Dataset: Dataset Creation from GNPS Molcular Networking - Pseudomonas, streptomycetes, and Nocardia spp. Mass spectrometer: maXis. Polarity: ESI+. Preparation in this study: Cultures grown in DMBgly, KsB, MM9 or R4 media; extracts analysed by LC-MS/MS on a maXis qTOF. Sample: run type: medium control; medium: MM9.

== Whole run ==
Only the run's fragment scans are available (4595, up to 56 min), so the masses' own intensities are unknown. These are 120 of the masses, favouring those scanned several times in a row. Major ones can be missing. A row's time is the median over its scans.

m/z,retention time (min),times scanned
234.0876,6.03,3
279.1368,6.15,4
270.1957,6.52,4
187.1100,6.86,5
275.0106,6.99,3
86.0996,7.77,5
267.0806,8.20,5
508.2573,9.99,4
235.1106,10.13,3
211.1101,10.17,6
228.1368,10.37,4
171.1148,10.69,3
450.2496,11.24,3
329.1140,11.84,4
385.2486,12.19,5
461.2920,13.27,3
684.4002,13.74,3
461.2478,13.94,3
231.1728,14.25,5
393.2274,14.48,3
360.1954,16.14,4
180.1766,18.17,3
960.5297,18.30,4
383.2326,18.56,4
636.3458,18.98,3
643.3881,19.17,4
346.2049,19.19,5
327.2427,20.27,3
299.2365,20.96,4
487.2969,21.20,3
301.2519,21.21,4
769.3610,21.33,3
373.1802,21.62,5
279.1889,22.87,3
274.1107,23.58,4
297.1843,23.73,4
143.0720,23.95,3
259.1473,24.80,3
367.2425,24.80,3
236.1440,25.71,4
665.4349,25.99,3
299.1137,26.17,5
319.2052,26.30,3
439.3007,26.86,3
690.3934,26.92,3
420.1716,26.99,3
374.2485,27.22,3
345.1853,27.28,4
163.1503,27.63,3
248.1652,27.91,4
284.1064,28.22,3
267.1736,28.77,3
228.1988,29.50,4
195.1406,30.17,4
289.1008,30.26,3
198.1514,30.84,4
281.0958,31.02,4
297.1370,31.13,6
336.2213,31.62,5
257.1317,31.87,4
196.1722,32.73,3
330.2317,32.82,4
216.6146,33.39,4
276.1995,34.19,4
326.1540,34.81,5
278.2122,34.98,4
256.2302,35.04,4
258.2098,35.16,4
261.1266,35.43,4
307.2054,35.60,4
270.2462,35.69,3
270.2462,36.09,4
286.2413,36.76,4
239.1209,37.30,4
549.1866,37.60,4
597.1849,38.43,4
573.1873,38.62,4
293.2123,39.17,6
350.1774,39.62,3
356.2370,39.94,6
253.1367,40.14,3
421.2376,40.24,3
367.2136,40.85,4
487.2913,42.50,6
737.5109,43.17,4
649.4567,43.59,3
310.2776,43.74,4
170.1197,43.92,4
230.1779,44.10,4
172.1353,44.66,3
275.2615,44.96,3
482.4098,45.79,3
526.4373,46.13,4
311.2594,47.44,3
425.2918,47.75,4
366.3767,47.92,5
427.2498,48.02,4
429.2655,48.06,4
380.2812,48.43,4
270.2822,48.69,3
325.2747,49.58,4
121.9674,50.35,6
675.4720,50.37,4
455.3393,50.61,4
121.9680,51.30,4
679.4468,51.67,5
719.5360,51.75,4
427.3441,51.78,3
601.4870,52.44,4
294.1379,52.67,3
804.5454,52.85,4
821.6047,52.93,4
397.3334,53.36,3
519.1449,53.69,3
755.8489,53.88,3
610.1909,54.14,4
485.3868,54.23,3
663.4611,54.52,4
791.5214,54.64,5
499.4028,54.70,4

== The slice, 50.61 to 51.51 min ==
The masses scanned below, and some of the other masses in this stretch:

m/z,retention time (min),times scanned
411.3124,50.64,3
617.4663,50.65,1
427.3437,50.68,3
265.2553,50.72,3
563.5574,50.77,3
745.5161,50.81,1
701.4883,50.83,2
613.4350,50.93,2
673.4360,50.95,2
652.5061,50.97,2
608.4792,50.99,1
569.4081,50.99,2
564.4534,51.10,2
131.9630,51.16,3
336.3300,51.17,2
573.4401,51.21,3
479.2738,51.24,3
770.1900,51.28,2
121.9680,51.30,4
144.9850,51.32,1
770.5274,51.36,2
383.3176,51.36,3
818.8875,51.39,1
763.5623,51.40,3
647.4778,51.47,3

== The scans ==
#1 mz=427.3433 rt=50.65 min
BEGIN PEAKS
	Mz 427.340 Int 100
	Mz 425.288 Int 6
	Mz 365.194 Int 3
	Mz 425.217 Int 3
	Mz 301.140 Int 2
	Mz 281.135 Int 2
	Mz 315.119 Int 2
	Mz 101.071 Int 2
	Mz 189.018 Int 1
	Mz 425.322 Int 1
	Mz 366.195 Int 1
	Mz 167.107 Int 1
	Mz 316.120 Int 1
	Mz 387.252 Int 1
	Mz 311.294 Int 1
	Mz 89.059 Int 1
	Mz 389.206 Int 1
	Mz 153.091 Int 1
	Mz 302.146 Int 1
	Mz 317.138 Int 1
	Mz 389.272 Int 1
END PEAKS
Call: Low-mass fragments fit 101.071 C4H9N2O+, 89.059 C4H9O2+.

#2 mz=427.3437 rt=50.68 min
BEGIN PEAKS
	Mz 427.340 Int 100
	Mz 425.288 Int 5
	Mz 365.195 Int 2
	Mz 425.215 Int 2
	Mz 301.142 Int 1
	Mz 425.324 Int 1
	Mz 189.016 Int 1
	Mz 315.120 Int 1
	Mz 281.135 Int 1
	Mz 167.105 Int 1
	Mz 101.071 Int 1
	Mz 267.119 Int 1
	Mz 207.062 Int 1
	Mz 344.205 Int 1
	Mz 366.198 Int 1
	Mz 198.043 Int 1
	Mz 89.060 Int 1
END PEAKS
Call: Low-mass fragments fit 101.071 C4H9N2O+, 89.060 C4H9O2+.

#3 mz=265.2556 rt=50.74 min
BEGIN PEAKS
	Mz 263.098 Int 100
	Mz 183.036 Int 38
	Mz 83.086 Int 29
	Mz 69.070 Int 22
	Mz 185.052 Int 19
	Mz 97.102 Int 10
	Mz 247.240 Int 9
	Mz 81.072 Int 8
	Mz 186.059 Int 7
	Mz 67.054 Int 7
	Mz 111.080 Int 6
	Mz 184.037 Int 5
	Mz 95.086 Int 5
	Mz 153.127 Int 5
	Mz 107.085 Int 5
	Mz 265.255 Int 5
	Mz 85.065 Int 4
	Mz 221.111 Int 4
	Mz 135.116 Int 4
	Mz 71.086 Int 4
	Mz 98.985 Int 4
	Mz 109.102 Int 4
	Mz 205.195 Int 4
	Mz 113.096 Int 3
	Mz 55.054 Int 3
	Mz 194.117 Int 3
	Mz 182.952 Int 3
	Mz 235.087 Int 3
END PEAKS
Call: The ion is C18H33O+. Some main peaks are unassigned, so the spectrum may be mixed.

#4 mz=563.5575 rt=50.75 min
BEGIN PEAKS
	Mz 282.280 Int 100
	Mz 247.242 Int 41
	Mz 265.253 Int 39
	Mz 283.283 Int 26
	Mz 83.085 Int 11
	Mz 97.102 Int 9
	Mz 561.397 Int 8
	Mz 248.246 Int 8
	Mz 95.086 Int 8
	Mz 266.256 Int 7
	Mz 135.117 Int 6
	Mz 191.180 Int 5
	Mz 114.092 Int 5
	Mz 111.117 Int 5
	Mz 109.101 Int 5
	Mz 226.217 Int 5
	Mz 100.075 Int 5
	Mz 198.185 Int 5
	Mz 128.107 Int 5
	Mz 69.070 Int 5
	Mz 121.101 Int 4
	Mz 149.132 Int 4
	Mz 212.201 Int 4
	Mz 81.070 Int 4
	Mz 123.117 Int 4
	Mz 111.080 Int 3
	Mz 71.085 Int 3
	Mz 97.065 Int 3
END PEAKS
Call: The ion is C36H71N2O2+. Estimated probability 1.00.
Assigned peaks:
  69.070 C5H9+
  81.070 C6H9+
  83.085 C6H11+
  95.086 C7H11+
  97.102 C7H13+
  100.075 C5H10NO+
  109.101 C8H13+
  111.117 C8H15+
  114.092 C6H12NO+
  121.101 C9H13+
  128.107 C7H14NO+
  135.117 C10H15+
  149.132 C11H17+
  191.180 C14H23+
  198.185 C12H24NO+
  212.201 C13H26NO+
  226.217 C14H28NO+
  247.242 C18H31+
  265.253 C18H33O+
  282.280 C18H36NO+

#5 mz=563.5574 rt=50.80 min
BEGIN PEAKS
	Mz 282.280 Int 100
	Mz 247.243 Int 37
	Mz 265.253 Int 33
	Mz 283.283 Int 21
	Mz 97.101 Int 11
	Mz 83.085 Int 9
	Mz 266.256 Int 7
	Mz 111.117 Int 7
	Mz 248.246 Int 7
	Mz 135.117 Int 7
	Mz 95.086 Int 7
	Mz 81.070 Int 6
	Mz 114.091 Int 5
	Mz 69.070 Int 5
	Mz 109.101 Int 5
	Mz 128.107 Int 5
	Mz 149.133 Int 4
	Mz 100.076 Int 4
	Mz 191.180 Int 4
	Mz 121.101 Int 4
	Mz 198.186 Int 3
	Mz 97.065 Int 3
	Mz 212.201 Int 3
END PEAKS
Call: The ion is C36H71N2O2+. Estimated probability 1.00.
Assigned peaks:
  69.070 C5H9+
  81.070 C6H9+
  83.085 C6H11+
  95.086 C7H11+
  97.101 C7H13+
  100.076 C5H10NO+
  109.101 C8H13+
  111.117 C8H15+
  114.091 C6H12NO+
  128.107 C7H14NO+
  135.117 C10H15+
  149.133 C11H17+
  191.180 C14H23+
  247.243 C18H31+
  265.253 C18H33O+
  282.280 C18H36NO+

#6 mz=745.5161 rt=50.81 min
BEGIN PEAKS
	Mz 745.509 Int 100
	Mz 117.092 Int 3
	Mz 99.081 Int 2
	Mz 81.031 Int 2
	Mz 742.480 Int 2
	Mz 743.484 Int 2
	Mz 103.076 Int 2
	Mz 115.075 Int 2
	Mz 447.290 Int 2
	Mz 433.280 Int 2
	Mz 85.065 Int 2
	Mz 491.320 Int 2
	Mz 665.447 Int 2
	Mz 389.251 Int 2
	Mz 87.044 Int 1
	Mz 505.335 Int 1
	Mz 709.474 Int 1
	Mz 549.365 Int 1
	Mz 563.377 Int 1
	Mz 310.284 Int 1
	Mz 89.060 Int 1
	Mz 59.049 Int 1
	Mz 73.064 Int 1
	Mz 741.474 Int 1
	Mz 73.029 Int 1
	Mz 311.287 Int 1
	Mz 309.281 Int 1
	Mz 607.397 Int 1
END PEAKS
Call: Low-mass fragments fit 115.075 C6H11O2+, 103.076 C5H11O2+, 89.060 C4H9O2+, 87.044 C4H7O2+, 85.065 C5H9O+, 73.029 C3H5O2+, 59.049 C3H7O+. Often a marker: 89.060 (polyethylene glycol unit); isomers are possible.

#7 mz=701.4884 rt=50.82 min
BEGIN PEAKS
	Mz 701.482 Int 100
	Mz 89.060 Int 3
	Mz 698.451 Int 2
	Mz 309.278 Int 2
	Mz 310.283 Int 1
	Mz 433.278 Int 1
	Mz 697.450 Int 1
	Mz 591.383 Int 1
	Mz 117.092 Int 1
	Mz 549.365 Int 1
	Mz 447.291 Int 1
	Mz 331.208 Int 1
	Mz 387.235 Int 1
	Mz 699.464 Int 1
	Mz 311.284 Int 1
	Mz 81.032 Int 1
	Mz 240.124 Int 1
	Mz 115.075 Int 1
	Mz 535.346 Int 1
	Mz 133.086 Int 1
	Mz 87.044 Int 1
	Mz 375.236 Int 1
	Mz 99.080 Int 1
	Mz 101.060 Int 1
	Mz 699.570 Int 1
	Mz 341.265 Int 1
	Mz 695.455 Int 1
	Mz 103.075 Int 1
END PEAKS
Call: Tentative composition C36H70NaO11+. This ion alone may not settle the call. Estimated probability 0.70.
Assigned peaks:
  81.032 C3H6NaO+
  87.044 C4H7O2+
  89.060 C4H9O2+
  99.080 C6H11O+
  101.060 C5H9O2+
  103.075 C5H11O2+
  115.075 C6H11O2+
  117.092 C6H13O2+
  133.086 C6H13O3+
  309.278 C20H37O2+
  331.208 C15H32NaO6+
  375.236 C17H36NaO7+
  387.235 C18H36NaO7+
  433.278 C20H42NaO8+
  535.346 C25H52NaO10+
  549.365 C28H53O10+
  701.482 C36H70NaO11+ precursor

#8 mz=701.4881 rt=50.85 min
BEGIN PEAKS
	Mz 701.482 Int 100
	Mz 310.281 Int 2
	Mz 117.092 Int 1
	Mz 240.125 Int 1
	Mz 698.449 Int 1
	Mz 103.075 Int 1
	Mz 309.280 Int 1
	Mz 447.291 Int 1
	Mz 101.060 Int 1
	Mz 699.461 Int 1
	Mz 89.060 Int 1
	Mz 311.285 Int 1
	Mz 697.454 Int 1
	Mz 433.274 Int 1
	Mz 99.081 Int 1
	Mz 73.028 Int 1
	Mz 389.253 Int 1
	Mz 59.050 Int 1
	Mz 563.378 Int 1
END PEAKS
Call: Ion C36H70NaO11+, likely [M+Na]+ of C36H70O11; structure open. This ion alone may not settle the call. Estimated probability 0.78.
Assigned peaks:
  59.050 C3H7O+
  73.028 C3H5O2+
  89.060 C4H9O2+
  99.081 C6H11O+
  101.060 C5H9O2+
  103.075 C5H11O2+
  117.092 C6H13O2+
  309.280 C20H37O2+
  701.482 C36H70NaO11+ precursor

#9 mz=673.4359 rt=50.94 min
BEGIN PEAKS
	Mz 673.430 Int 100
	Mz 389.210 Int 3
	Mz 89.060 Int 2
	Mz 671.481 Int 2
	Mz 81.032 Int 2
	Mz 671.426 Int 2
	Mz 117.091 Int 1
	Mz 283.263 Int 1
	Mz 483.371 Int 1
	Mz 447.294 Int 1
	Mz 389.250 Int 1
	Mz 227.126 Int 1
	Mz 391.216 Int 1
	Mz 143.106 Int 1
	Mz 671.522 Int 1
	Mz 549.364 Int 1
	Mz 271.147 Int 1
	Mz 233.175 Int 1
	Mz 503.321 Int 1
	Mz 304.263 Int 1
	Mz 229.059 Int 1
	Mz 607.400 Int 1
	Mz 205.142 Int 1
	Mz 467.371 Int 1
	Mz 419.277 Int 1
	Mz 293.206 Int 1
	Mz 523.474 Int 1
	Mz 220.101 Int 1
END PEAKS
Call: The ion is C34H66KO10+. This ion alone may not settle the call.

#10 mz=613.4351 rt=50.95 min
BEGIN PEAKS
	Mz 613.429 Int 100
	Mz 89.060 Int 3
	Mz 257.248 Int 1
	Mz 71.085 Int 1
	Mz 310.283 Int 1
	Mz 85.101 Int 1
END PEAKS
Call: Ion C32H62NaO9+, likely [M+Na]+ of C32H62O9; structure open. Estimated probability 0.92. Likely class: Fatty Acyls. This ion alone may not settle the call.
Assigned peaks:
  71.085 C5H11+
  85.101 C6H13+
  257.248 C16H33O2+
  613.429 C32H62NaO9+ precursor

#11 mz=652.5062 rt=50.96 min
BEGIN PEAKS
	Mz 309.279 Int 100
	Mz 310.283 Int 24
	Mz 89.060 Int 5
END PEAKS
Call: [M+NH4]+ of C34H66O10; a weak lead is CCCCCCCCC=CCCCCCCCC(=O)OCCOCCOCCOCCOCCOCCOCCOCCO or something close to it. Estimated probability 0.60.
Assigned peaks:
  309.279 C20H37O2+

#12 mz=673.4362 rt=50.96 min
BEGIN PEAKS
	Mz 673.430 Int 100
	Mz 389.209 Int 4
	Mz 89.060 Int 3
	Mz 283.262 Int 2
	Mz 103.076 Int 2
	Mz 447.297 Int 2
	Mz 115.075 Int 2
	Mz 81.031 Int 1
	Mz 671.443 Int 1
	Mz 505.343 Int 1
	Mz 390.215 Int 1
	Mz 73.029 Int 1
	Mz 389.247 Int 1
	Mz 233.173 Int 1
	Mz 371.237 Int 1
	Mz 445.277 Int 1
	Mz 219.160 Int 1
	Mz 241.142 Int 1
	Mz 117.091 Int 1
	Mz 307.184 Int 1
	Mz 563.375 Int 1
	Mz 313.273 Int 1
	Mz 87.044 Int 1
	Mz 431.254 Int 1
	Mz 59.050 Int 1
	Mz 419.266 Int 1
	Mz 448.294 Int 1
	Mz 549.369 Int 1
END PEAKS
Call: Appears at about the same time as scan 11, and the two masses fit one molecule, C34H66O10, as [M+NH4]+ there and [M+K]+ here. The ion is then C34H66KO10+.

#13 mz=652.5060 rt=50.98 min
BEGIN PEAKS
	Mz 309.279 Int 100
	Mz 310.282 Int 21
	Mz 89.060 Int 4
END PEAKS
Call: [M+NH4]+ of C34H66O10; a weak lead is CCCCCCCCC=CCCCCCCCC(=O)OCCOCCOCCOCCOCCOCCOCCOCCO or something close to it. Estimated probability 0.58. Likely class: Fatty Acyls.
Assigned peaks:
  309.279 C20H37O2+

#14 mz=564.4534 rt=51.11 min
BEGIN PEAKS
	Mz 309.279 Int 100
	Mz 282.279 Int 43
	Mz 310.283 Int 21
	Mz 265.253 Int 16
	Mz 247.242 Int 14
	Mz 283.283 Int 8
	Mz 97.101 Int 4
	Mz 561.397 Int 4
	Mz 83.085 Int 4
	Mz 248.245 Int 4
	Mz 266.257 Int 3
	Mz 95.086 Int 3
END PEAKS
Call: The ion is C30H62NO8+. Estimated probability 0.99.
Assigned peaks:
  83.085 C6H11+
  97.101 C7H13+
  247.242 C18H31+
  265.253 C18H33O+
  282.279 C18H36NO+
  309.279 C20H37O2+

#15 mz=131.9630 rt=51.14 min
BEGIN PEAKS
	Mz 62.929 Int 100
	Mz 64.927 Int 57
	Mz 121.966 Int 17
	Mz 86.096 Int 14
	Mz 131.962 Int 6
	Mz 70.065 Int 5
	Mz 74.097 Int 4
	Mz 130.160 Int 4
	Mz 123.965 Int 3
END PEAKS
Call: Likely inorganic or metal-containing ion. Estimated probability 0.80.

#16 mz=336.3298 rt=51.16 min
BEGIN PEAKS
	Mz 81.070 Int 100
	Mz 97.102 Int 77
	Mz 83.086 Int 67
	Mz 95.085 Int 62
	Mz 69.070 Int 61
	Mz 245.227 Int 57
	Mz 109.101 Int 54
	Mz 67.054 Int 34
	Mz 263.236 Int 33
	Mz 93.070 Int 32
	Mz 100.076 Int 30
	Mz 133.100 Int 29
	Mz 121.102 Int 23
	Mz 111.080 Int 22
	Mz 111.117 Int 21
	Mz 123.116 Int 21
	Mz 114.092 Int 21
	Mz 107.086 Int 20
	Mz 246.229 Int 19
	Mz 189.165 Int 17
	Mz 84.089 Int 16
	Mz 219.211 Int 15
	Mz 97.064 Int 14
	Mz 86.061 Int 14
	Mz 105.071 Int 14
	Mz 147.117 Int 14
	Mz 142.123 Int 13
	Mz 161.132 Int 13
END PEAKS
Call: Tentatively the lipid FA 22:2 amide (C22H41NO, [M+H]+). Estimated probability 0.71.
Assigned peaks:
  67.054 C5H7+
  69.070 C5H9+
  81.070 C6H9+
  83.086 C6H11+
  93.070 C7H9+
  95.085 C7H11+
  97.064 C6H9O+
  97.102 C7H13+
  100.076 C5H10NO+
  105.071 C8H9+
  107.086 C8H11+
  109.101 C8H13+
  111.080 C7H11O+
  111.117 C8H15+
  114.092 C6H12NO+
  121.102 C9H13+
  123.116 C9H15+
  142.123 C8H16NO+
  147.117 C11H15+
  161.132 C12H17+
  219.211 C16H27+
  263.236 C18H31O+ (C4H11N lost)

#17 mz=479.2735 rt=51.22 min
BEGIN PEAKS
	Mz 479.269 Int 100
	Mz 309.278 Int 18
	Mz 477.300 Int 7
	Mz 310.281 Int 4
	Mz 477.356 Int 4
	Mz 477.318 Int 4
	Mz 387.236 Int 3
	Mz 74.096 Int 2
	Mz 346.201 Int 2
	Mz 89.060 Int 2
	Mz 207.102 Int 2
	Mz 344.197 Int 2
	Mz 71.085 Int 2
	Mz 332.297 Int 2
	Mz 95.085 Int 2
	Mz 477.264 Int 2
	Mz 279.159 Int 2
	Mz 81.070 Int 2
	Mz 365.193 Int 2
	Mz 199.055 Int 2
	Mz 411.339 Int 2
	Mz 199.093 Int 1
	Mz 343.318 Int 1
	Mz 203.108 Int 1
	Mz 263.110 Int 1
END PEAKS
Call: Low-mass fragments fit 89.060 C4H9O2+, 81.070 C6H9+, 74.096 C4H12N+, 71.085 C5H11+.

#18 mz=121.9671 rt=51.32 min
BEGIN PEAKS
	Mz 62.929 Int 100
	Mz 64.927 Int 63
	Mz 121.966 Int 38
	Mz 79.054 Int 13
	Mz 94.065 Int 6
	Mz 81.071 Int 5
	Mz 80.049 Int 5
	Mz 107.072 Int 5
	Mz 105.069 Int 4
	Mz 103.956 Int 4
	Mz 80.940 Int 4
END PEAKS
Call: Likely inorganic or metal-containing ion. Estimated probability 0.80.

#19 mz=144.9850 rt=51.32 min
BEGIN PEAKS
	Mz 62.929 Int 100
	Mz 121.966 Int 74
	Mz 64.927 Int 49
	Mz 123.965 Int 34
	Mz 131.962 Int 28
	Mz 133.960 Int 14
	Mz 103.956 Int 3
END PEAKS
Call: Likely inorganic or metal-containing ion. Estimated probability 0.80.

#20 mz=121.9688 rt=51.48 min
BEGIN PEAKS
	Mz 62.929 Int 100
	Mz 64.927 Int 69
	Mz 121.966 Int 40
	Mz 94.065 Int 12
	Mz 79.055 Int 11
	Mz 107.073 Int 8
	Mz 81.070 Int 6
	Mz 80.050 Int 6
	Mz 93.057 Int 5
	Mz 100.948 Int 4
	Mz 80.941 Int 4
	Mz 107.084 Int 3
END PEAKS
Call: Unassigned.

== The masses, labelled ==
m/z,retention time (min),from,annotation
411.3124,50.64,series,"probably a PEG-type polymer or detergent, one of a series with steps of C2H4O"
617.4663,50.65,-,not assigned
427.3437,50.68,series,"probably a PEG-type polymer or detergent, one of a series with steps of C2H4O"
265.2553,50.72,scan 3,probably C18H33O+ (the spectrum may be mixed)
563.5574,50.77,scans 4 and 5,C36H71N2O2+
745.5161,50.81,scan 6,not assigned
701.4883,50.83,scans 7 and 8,probably C36H70O11 [M+Na]+
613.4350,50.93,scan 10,probably C32H62O9 [M+Na]+
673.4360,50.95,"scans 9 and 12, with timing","probably [M+K]+ of the molecule that gives 652.5061 (C34H66O10), usually a lab contaminant"
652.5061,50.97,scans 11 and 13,"tentatively CCCCCCCCC=CCCCCCCCC(=O)OCCOCCOCCOCCOCCOCCOCCOCCO or an isomer, C34H66O10 [M+NH4]+, usually a lab contaminant"
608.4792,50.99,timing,probably [M+NH4]+ of the molecule that gives 613.4350 (C32H62O9)
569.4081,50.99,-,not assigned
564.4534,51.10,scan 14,C30H62NO8+
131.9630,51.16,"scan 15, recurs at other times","probably an inorganic or metal-containing ion (perhaps background, or a peak's tail)"
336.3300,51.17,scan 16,"tentatively FA 22:2 amide, C22H41NO [M+H]+, usually a lab contaminant"
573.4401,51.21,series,"probably a PEG-type polymer or detergent, one of a series with steps of C2H4O"
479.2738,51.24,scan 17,not assigned
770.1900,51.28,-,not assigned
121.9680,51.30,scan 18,probably an inorganic or metal-containing ion
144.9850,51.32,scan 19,probably an inorganic or metal-containing ion
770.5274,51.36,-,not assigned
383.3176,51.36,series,"probably a PEG-type polymer or detergent, one of a series with steps of C2H4O"
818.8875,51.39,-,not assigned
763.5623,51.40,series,"probably a PEG-type polymer or detergent, one of a series with steps of C2H4O"
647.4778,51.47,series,"probably a PEG-type polymer or detergent, one of a series with steps of C2H4O"

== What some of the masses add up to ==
- At 50.93 min, 2 masses probably come from one molecule, C32H62O9: 613.4350 [M+Na]+ and 608.4792 [M+NH4]+.
- At 50.97 min, 2 masses probably come from one molecule, tentatively CCCCCCCCC=CCCCCCCCC(=O)OCCOCCOCCOCCOCCOCCOCCOCCO or an isomer (C34H66O10), usually a lab contaminant: 652.5061 [M+NH4]+ and 673.4360 [M+K]+.